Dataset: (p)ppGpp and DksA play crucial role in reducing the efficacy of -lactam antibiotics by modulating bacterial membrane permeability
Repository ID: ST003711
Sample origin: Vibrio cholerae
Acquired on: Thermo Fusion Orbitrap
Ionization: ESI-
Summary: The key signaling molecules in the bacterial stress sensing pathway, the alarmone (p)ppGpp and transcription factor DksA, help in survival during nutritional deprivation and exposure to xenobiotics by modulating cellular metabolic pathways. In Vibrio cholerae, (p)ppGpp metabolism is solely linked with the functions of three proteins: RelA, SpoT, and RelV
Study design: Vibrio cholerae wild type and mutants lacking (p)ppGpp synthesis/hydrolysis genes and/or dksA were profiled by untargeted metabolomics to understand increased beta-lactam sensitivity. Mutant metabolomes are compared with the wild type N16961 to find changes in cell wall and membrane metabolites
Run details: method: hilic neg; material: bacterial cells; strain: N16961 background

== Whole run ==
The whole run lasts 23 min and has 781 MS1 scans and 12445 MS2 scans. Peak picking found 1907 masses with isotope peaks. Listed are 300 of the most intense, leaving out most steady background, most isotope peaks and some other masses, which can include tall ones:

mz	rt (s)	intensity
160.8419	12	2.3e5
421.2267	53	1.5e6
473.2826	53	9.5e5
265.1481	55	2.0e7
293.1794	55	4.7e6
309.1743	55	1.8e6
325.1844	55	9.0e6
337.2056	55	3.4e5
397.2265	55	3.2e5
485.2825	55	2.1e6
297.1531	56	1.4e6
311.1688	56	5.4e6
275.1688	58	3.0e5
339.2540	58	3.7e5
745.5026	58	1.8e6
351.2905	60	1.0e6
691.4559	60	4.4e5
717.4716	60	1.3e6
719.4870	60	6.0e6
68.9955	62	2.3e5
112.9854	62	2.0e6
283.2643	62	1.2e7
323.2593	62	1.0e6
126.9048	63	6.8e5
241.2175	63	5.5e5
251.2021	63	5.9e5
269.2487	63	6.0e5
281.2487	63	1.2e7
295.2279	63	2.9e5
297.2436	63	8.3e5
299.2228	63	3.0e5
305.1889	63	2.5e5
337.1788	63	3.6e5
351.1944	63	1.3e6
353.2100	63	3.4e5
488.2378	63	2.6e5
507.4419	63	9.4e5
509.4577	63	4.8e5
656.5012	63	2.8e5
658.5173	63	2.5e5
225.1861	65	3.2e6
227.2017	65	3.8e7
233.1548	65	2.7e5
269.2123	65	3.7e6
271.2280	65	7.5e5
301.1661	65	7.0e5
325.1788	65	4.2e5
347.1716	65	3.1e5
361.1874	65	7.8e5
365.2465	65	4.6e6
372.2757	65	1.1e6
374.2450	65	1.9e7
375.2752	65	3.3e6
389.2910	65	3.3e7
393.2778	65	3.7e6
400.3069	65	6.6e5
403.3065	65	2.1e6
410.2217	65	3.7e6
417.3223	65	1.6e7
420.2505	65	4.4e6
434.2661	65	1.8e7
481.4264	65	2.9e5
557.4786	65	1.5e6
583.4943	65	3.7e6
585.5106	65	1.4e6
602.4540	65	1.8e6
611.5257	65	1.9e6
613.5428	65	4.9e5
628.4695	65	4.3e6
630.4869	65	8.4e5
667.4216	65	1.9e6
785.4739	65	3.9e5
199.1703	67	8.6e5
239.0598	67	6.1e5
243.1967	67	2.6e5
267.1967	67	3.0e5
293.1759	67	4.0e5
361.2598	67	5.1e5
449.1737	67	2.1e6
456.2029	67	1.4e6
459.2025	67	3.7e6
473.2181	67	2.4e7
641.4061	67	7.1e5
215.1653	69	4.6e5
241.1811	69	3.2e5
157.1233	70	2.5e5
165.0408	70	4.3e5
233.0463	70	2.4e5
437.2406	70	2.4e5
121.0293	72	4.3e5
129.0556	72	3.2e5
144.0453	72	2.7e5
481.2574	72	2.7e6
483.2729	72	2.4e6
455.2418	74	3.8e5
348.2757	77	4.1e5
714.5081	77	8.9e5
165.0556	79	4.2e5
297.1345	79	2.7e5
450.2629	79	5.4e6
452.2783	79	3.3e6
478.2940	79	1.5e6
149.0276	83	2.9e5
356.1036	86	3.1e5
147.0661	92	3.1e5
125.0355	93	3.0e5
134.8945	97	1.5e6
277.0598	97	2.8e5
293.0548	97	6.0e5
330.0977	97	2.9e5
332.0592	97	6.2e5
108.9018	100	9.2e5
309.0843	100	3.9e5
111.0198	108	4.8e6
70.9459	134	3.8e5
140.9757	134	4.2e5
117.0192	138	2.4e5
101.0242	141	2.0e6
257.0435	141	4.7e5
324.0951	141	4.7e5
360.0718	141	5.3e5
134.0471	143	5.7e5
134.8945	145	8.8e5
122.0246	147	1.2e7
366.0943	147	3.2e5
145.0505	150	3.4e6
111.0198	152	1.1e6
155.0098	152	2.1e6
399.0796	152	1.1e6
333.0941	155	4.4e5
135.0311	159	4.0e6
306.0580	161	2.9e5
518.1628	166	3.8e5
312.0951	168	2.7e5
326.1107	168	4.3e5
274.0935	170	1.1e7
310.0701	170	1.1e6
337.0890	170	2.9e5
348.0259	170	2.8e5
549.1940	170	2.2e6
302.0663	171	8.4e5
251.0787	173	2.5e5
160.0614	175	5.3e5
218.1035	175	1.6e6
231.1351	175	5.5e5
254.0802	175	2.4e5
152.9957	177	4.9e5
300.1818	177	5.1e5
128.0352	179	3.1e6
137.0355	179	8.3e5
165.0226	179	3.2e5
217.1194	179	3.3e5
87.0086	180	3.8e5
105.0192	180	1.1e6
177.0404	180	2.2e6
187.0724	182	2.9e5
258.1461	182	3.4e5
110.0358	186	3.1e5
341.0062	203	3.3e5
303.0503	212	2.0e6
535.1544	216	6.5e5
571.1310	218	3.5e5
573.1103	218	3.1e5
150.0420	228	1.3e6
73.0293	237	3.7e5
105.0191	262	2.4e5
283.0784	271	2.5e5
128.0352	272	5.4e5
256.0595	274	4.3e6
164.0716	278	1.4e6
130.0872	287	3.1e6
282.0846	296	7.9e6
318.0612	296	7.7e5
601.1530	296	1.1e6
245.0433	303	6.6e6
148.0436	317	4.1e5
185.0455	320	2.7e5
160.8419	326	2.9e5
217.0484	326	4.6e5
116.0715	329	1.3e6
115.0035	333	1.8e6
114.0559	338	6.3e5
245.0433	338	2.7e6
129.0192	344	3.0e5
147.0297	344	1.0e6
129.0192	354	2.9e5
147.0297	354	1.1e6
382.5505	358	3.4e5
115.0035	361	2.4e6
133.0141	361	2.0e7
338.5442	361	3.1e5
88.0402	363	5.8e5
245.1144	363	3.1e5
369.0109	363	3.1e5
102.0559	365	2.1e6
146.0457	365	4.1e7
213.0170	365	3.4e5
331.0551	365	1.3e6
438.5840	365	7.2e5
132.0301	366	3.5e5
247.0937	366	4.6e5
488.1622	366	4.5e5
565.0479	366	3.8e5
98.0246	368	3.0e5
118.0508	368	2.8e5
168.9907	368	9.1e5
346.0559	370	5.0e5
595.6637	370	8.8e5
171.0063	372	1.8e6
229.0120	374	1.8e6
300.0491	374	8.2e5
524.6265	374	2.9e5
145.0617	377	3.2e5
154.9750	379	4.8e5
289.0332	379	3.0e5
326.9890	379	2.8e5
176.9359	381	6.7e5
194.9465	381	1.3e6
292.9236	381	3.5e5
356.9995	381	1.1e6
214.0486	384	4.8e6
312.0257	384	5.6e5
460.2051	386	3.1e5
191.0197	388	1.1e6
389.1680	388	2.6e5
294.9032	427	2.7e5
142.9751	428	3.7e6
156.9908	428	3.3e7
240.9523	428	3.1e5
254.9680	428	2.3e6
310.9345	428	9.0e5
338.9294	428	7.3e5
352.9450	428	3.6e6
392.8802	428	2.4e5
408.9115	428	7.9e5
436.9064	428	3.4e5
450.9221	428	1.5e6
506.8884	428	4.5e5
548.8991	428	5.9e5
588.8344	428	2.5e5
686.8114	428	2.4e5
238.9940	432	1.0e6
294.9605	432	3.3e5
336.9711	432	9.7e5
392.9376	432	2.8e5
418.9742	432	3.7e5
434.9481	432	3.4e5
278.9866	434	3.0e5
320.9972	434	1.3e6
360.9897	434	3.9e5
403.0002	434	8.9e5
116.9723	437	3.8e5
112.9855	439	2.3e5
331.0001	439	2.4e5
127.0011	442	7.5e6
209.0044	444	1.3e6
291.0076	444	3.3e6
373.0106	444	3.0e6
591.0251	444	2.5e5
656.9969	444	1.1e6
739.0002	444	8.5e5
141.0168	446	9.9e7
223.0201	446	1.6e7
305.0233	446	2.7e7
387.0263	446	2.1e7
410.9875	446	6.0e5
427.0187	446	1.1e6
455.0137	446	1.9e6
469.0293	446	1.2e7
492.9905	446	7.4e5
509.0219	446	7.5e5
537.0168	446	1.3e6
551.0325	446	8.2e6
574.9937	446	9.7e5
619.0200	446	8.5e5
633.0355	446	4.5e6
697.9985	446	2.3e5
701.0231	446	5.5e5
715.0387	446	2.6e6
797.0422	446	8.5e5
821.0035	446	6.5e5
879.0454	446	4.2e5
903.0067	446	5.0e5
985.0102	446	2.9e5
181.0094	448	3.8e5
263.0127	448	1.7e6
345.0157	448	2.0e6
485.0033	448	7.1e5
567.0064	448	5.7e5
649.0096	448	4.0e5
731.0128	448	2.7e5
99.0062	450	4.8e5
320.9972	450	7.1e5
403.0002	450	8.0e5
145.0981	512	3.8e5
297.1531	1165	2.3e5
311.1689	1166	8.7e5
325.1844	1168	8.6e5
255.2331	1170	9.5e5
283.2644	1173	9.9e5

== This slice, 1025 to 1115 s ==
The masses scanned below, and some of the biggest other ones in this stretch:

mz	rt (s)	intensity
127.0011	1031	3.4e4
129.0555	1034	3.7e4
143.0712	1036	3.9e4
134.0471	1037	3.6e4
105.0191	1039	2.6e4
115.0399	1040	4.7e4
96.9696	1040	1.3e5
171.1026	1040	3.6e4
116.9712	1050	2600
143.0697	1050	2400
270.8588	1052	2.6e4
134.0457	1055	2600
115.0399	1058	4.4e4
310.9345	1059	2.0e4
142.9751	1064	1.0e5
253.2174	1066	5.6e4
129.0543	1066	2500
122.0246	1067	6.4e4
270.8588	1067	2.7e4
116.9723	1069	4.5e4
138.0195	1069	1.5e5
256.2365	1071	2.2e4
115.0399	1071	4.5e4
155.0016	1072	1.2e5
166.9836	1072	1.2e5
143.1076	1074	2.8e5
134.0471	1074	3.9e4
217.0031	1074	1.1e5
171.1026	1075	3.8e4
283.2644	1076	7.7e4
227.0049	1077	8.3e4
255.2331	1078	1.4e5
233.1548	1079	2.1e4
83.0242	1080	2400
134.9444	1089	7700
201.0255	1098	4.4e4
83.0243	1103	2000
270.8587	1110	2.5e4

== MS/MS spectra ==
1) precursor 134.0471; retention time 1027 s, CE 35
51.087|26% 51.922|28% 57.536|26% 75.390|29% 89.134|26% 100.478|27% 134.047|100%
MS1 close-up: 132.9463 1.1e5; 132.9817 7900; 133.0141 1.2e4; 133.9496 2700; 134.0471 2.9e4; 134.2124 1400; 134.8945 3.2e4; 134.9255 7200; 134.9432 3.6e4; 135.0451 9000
Composition C5H4N5-; not identified further. This scan alone may not settle the call. Some main peaks are unassigned, so the spectrum may be mixed.

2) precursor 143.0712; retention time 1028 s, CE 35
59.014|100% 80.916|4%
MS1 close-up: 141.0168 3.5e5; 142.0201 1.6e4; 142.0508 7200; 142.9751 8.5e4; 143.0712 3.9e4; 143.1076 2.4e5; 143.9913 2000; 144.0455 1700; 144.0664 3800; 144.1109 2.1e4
Ion C7H11O3-, likely [M-H]- of C7H12O3; structure open. Confidence 0.84. The spectrum may be mixed.
Assigned peaks:
- 59.014 = C2H3O2-

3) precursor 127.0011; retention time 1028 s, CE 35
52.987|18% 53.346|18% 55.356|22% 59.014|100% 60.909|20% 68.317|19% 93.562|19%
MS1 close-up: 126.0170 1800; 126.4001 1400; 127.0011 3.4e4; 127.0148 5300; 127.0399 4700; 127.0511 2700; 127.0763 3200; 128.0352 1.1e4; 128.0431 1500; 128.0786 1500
Tentative composition C3H4NaO4-. Another ion of the same compound would help confirm this. Some main peaks are unassigned, so the spectrum may be mixed.

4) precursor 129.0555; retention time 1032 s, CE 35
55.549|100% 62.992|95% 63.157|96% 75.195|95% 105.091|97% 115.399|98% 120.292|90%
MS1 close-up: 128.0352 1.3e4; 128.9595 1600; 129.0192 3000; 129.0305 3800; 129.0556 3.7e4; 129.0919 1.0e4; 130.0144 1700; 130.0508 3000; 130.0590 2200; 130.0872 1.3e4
Tentative composition C6H9O3-. This scan alone may not settle the call. Some main peaks are unassigned, so the spectrum may be mixed.

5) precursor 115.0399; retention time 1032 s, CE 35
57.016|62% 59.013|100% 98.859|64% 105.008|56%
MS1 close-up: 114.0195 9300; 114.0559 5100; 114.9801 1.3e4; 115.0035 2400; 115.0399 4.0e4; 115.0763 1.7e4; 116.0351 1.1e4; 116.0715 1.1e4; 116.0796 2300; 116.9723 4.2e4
Composition C5H7O3-; not identified further. Some main peaks are unassigned, so the spectrum may be mixed.

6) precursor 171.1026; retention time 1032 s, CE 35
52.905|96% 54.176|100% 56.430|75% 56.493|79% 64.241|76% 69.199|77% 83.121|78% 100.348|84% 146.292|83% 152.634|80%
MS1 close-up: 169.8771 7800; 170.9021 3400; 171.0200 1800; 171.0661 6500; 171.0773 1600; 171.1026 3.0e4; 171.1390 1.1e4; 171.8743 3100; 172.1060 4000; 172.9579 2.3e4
Tentative composition C9H15O3-. Some main peaks are unassigned, so the spectrum may be mixed.

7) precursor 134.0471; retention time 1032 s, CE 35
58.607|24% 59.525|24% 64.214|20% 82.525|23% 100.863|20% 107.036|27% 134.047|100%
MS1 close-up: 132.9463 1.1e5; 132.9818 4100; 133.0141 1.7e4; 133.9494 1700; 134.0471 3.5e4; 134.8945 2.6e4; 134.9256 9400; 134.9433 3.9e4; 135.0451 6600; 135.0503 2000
Composition C5H4N5-; not identified further. This scan alone may not settle the call.

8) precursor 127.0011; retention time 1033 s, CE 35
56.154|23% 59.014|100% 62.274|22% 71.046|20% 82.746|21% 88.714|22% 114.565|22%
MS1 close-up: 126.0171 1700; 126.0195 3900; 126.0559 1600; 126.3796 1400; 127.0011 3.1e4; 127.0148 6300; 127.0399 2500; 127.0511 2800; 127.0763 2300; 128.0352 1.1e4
Composition C3H4NaO4-; not identified further. Another ion of the same compound would help confirm this. Some main peaks are unassigned, so the spectrum may be mixed.

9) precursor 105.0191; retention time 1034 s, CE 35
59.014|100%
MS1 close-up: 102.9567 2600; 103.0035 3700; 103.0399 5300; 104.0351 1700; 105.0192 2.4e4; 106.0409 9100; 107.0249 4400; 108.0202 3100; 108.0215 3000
Composition C3H5O4-; not identified further. This scan alone may not settle the call. Confidence 0.98.
Assigned peaks:
- 59.014 = C2H3O2-

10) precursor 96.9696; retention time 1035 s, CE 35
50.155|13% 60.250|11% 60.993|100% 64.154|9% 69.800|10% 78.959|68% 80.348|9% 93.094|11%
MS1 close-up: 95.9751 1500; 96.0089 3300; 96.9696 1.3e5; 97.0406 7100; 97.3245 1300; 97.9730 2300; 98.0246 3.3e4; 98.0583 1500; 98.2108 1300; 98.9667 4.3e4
Ion CH2ClO3-, likely [M-H]- of CH3ClO3; structure open. This scan alone may not settle the call. Confidence 0.79.
Chance of each structure:
- chloromethanetriol, OC(O)(O)Cl as [M-H]-: 21%
- Carbonic acid, O=C(O)O as [M+Cl]-: 7%
- not listed: 72%
Assigned peaks:
- 60.993 = CHO3-
- 78.959 = CClO2-

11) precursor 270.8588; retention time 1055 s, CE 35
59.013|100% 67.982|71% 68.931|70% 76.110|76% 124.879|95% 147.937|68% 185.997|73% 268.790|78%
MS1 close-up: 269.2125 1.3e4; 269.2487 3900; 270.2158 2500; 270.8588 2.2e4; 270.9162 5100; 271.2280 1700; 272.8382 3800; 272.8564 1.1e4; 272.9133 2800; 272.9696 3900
Likely inorganic or metal-containing ion. Confidence 0.65.

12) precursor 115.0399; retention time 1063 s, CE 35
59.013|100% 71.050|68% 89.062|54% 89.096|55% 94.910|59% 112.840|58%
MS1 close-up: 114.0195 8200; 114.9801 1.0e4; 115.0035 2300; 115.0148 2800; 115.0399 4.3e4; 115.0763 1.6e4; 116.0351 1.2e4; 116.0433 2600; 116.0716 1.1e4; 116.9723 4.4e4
Ion C5H7O3-, likely [M-H]- of C5H8O3; structure open. Some main peaks are unassigned, so the spectrum may be mixed.

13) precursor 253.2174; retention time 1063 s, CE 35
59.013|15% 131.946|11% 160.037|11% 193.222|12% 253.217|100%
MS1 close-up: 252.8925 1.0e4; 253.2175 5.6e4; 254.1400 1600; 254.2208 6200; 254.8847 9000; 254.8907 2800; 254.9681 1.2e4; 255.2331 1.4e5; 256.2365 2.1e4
Tentative composition C16H29O2-.

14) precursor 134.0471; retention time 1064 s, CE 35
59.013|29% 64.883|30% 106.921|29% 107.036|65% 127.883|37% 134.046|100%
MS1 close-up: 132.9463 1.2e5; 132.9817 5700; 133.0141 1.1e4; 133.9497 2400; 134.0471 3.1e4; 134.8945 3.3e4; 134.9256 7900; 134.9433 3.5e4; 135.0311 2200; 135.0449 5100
Composition C5H4N5-; not identified further.

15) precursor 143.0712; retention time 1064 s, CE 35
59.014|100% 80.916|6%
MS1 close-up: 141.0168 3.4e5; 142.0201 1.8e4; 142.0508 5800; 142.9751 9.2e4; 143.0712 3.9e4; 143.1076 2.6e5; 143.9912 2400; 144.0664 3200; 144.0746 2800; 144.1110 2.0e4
Ion C7H11O3-, likely [M-H]- of C7H12O3; structure open. Confidence 0.84. The spectrum may be mixed.
Assigned peaks:
- 59.014 = C2H3O2-

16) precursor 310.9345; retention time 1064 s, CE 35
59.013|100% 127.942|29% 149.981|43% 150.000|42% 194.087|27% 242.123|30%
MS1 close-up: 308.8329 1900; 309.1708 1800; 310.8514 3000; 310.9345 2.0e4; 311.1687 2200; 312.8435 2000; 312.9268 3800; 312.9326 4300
Tentative composition C13H5Cl2O3S-.

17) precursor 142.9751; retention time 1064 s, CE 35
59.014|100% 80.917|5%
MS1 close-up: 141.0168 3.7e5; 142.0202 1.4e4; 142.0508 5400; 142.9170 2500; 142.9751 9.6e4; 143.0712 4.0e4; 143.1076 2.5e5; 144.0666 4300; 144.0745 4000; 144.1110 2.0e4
Tentative composition C2H4ClO5-. Another ion of the same compound would help confirm this. Confidence 0.75. The spectrum may be mixed.

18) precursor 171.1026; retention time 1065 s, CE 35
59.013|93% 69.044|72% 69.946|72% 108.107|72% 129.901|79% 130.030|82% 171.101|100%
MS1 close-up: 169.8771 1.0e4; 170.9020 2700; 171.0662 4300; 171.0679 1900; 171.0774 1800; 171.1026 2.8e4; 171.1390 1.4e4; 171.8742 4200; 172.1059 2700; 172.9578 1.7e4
Tentative composition C9H15O3-. Some main peaks are unassigned, so the spectrum may be mixed.

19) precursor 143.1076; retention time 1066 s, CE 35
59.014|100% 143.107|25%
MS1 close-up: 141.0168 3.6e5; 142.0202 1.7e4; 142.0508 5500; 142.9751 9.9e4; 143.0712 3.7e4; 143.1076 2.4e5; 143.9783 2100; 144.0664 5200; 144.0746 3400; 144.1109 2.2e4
Ion C8H15O2-, likely [M-H]- of C8H16O2; structure open. Confidence 0.88.
Chance of each structure for C8H16O2 [M-H]-:
- Hexyl acetate, CCCCCCOC(C)=O: 25%
- not listed: 75%
Assigned peaks:
- 59.014 = C2H3O2-
- 143.107 = C8H15O2- (precursor)

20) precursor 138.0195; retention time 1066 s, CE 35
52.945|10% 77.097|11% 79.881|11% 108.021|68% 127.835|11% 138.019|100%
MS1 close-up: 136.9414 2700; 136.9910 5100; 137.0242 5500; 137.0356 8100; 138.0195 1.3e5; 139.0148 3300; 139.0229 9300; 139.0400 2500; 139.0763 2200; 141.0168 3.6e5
Composition C6H4NO3-; not identified further.

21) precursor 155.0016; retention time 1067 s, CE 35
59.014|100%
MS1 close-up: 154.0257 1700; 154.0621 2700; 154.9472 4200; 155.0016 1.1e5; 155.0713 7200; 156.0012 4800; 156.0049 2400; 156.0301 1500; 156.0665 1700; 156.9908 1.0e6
Tentative composition C3H7O5S-. This spectrum alone may not be enough to confirm it. Confidence 0.84.
Chance of each structure for C3H8O5S [M-H]-:
- LLQ, O=S(=O)(O)CC(O)CO: 45%
- 2,2-dihydroxypropane-1-sulfonic acid, CC(O)(O)CS(=O)(=O)O: 3%
- not listed: 52%
Assigned peaks:
- 59.014 = C2H3O2-

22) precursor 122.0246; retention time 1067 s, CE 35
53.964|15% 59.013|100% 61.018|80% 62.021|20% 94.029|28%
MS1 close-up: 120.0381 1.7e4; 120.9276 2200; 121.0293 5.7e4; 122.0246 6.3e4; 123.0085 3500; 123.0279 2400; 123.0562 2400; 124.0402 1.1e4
Ion C6H4NO2-, likely [M-H]- of C6H5NO2; structure open.

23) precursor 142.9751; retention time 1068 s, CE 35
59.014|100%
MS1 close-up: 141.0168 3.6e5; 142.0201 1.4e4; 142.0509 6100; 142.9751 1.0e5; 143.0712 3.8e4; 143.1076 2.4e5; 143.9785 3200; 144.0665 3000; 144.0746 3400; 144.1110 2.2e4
Tentative composition C2H4ClO5-. Another ion of the same compound would help confirm this. Confidence 0.82. The spectrum may be mixed.

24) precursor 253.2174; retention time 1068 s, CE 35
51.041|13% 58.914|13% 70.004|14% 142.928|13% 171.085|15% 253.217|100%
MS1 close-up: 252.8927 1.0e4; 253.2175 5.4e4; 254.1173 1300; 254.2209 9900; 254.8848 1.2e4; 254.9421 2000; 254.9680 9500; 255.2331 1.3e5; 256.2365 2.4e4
Tentative composition C16H29O2-.

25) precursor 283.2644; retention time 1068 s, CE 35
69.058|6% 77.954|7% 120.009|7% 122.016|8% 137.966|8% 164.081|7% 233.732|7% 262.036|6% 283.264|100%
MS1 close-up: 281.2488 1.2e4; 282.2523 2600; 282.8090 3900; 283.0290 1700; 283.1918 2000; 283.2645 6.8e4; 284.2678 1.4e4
Tentative composition C18H35O2-.

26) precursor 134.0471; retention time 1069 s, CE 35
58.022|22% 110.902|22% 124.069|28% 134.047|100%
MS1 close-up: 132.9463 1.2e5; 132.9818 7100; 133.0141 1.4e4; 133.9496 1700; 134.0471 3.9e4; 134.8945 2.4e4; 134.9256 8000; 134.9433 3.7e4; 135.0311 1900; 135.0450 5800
Tentative composition C5H4N5-. This scan alone may not settle the call.

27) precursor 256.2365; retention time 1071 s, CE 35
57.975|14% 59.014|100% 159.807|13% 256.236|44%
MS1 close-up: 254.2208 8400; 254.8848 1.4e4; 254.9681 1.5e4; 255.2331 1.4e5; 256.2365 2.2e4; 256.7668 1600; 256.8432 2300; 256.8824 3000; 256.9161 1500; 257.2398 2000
Composition C16H31O2-; not identified further. The selected precursor is its M+1 isotope peak. Confidence 0.98.

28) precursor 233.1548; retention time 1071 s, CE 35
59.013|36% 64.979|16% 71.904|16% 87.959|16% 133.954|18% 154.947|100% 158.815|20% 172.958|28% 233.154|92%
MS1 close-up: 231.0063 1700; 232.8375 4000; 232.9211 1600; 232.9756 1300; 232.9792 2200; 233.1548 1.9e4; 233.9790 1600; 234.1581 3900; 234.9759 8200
Tentative composition C15H21O2-. This scan alone may not settle the call. Some main peaks are unassigned, so the spectrum may be mixed.

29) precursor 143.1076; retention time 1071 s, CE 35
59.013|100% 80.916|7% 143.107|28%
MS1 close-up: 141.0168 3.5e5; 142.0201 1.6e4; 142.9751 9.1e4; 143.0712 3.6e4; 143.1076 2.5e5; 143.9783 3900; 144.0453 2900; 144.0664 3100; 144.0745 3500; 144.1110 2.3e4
Ion C8H15O2-, likely [M-H]- of C8H16O2; structure open. Confidence 0.89.
Chance of each structure for C8H16O2 [M-H]-:
- Hexyl acetate, CCCCCCOC(C)=O: 25%
- not listed: 75%
Assigned peaks:
- 59.013 = C2H3O2-
- 143.107 = C8H15O2- (precursor)

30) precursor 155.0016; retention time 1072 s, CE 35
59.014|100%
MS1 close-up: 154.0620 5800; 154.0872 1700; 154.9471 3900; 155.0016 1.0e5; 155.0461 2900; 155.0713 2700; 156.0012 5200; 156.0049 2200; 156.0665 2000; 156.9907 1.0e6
Tentative composition C3H7O5S-. This spectrum alone may not be enough to confirm it. Confidence 0.84.
Chance of each structure for C3H8O5S [M-H]-:
- LLQ, O=S(=O)(O)CC(O)CO: 45%
- 2,2-dihydroxypropane-1-sulfonic acid, CC(O)(O)CS(=O)(=O)O: 3%
- not listed: 52%
Assigned peaks:
- 59.014 = C2H3O2-

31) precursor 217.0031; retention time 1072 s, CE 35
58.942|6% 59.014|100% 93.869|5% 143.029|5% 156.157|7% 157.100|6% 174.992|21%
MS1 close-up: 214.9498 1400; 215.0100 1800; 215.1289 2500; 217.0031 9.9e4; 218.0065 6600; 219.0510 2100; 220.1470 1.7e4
Mass differences fit C2H2O to 174.992. Ranked ion formulas (unconfirmed): C4H11O6P2- 0.28; C5H5N4O4S- 0.09.

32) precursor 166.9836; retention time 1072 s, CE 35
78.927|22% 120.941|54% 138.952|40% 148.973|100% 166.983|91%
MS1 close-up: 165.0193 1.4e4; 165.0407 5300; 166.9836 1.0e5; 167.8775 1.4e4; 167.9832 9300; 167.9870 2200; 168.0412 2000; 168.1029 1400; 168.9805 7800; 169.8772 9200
Likely inorganic or metal-containing ion. Confidence 0.65.

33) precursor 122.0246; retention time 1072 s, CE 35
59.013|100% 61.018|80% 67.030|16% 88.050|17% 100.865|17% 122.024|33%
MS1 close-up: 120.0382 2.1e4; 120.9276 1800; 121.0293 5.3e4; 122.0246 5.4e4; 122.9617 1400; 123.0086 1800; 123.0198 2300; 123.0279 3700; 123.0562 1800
Composition C6H4NO2-; not identified further. This scan alone may not settle the call.

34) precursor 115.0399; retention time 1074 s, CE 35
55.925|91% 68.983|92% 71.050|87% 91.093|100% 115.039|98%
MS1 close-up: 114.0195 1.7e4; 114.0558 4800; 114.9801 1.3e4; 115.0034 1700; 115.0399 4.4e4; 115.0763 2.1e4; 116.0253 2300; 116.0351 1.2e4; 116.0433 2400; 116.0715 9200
Ion C5H7O3-, likely [M-H]- of C5H8O3; structure open. Some main peaks are unassigned, so the spectrum may be mixed.

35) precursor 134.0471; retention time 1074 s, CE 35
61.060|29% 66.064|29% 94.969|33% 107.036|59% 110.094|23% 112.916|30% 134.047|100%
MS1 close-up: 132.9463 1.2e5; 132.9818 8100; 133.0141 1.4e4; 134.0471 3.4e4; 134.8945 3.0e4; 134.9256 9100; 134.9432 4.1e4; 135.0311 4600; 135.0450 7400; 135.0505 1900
Composition C5H4N5-; not identified further.

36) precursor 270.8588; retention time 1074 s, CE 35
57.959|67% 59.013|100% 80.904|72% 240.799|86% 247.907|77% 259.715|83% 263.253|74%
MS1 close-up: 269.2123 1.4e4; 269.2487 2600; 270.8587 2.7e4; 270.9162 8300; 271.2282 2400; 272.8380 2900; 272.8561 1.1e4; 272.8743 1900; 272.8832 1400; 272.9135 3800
Likely inorganic or metal-containing ion. Confidence 0.65.

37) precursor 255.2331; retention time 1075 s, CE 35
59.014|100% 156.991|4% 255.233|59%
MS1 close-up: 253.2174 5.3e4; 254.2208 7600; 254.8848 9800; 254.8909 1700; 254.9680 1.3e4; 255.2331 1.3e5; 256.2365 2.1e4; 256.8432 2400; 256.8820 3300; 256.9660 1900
Ion C16H31O2-, likely [M-H]- of C16H32O2; structure open. Confidence 0.73.
Chance of each structure for C16H32O2 [M-H]-:
- Tetradecyl acetate, CCCCCCCCCCCCCCOC(C)=O: 25%
- tetradecan-2-yl acetate, CCCCCCCCCCCCC(C)OC(C)=O: 4%
- tetradecan-6-yl acetate, CCCCCCCCC(CCCCC)OC(C)=O: 3%
- tetradecan-7-yl acetate, CCCCCCCC(CCCCCC)OC(C)=O: 3%
- not listed: 65%
Assigned peaks:
- 59.014 = C2H3O2-
- 255.233 = C16H31O2- (precursor)

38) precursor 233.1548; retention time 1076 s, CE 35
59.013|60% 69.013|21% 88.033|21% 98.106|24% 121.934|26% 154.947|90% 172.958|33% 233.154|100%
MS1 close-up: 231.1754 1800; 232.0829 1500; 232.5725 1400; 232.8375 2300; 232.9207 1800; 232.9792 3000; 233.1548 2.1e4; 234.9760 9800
Tentative composition C15H21O2-. This scan alone may not settle the call. Some main peaks are unassigned, so the spectrum may be mixed.

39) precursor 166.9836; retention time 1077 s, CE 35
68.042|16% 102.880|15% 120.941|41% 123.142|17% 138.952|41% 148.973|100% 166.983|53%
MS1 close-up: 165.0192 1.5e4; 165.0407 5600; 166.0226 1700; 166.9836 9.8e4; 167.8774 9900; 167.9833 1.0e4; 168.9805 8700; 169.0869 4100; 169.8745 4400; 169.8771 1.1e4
Reads as iron adduct ion (FeC3H11O2S-). Confidence 0.82.

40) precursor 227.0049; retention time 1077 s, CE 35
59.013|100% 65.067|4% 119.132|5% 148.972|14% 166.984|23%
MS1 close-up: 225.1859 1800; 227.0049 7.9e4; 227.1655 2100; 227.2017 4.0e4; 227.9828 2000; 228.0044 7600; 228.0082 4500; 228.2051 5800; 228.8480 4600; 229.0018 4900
Mass differences fit C2H4O2 to 166.984. Ranked ion formulas (unconfirmed): C6H11O5S2- 0.15.

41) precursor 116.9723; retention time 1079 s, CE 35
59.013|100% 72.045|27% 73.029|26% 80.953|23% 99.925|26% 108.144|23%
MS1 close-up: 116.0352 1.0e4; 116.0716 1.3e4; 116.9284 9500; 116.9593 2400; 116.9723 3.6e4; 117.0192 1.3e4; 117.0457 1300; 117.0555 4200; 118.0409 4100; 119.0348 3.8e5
Unknown.

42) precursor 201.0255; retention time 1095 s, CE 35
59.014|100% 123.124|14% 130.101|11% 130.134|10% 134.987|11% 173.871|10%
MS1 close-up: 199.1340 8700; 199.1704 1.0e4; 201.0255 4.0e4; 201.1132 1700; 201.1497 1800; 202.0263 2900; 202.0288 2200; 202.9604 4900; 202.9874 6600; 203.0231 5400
Unassigned.

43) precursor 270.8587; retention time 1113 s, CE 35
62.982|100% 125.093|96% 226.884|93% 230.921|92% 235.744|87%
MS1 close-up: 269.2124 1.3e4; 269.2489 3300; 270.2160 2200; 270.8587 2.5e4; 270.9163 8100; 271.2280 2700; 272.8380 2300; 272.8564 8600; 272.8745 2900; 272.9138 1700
Likely inorganic or metal-containing ion. Confidence 0.65.

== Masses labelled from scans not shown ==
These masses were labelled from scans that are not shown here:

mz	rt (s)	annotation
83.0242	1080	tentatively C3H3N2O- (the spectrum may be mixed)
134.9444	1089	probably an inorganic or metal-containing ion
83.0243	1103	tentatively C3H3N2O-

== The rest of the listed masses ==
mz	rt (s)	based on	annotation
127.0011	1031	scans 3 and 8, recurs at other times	tentatively C3H4NaO4- (the spectrum may be mixed) (perhaps background, or a peak's tail)
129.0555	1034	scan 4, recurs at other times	tentatively C6H9O3- (the spectrum may be mixed) (perhaps background, or a peak's tail)
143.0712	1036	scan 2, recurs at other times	probably C7H12O3 [M-H]- (the spectrum may be mixed) (perhaps background, or a peak's tail)
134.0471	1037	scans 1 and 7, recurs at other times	probably C5H4N5- (the spectrum may be mixed) (perhaps background, or a peak's tail)
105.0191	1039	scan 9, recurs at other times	probably C3H5O4- (perhaps background, or a peak's tail)
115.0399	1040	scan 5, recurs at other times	probably C5H7O3- (the spectrum may be mixed) (perhaps background, or a peak's tail)
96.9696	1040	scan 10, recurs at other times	probably CH3ClO3 [M-H]- (perhaps background, or a peak's tail)
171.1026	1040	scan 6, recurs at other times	tentatively C9H15O3- (the spectrum may be mixed) (perhaps background, or a peak's tail)
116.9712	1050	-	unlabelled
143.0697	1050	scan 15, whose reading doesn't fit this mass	unlabelled
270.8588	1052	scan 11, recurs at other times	probably an inorganic or metal-containing ion (perhaps background, or a peak's tail)
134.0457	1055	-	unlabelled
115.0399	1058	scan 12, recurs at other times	probably C5H8O3 [M-H]- (the spectrum may be mixed) (perhaps background, or a peak's tail)
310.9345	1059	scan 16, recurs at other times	tentatively C13H5Cl2O3S- (perhaps background, or a peak's tail)
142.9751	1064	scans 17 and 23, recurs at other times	tentatively C2H4ClO5- (the spectrum may be mixed) (perhaps background, or a peak's tail)
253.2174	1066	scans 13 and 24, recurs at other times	tentatively C16H29O2- (perhaps background, or a peak's tail)
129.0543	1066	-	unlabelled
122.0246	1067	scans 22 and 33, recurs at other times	probably C6H5NO2 [M-H]- (perhaps background, or a peak's tail)
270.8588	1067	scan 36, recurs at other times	probably an inorganic or metal-containing ion (perhaps background, or a peak's tail)
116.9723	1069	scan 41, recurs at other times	unlabelled (perhaps background, or a peak's tail)
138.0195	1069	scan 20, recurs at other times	probably C6H4NO3- (perhaps background, or a peak's tail)
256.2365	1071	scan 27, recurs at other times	perhaps an isotope peak of C16H31O2- (perhaps background, or a peak's tail)
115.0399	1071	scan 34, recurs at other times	probably C5H8O3 [M-H]- (the spectrum may be mixed) (perhaps background, or a peak's tail)
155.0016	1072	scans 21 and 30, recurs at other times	tentatively C3H7O5S- (perhaps background, or a peak's tail)
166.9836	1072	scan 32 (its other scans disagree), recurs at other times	probably an inorganic or metal-containing ion (perhaps background, or a peak's tail)
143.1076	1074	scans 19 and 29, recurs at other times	probably C8H16O2 [M-H]- (perhaps background, or a peak's tail)
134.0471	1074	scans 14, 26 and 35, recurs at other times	probably C5H4N5- (perhaps background, or a peak's tail)
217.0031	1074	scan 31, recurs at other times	unlabelled (perhaps background, or a peak's tail)
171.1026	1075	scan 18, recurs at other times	tentatively C9H15O3- (the spectrum may be mixed) (perhaps background, or a peak's tail)
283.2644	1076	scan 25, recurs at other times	tentatively C18H35O2- (perhaps background, or a peak's tail)
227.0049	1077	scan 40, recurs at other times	unlabelled (perhaps background, or a peak's tail)
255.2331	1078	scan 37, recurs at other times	probably C16H32O2 [M-H]- (perhaps background, or a peak's tail)
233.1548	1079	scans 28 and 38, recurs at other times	tentatively C15H21O2- (the spectrum may be mixed) (perhaps background, or a peak's tail)
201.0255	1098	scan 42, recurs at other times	unlabelled (perhaps background, or a peak's tail)
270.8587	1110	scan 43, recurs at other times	probably an inorganic or metal-containing ion (perhaps background, or a peak's tail)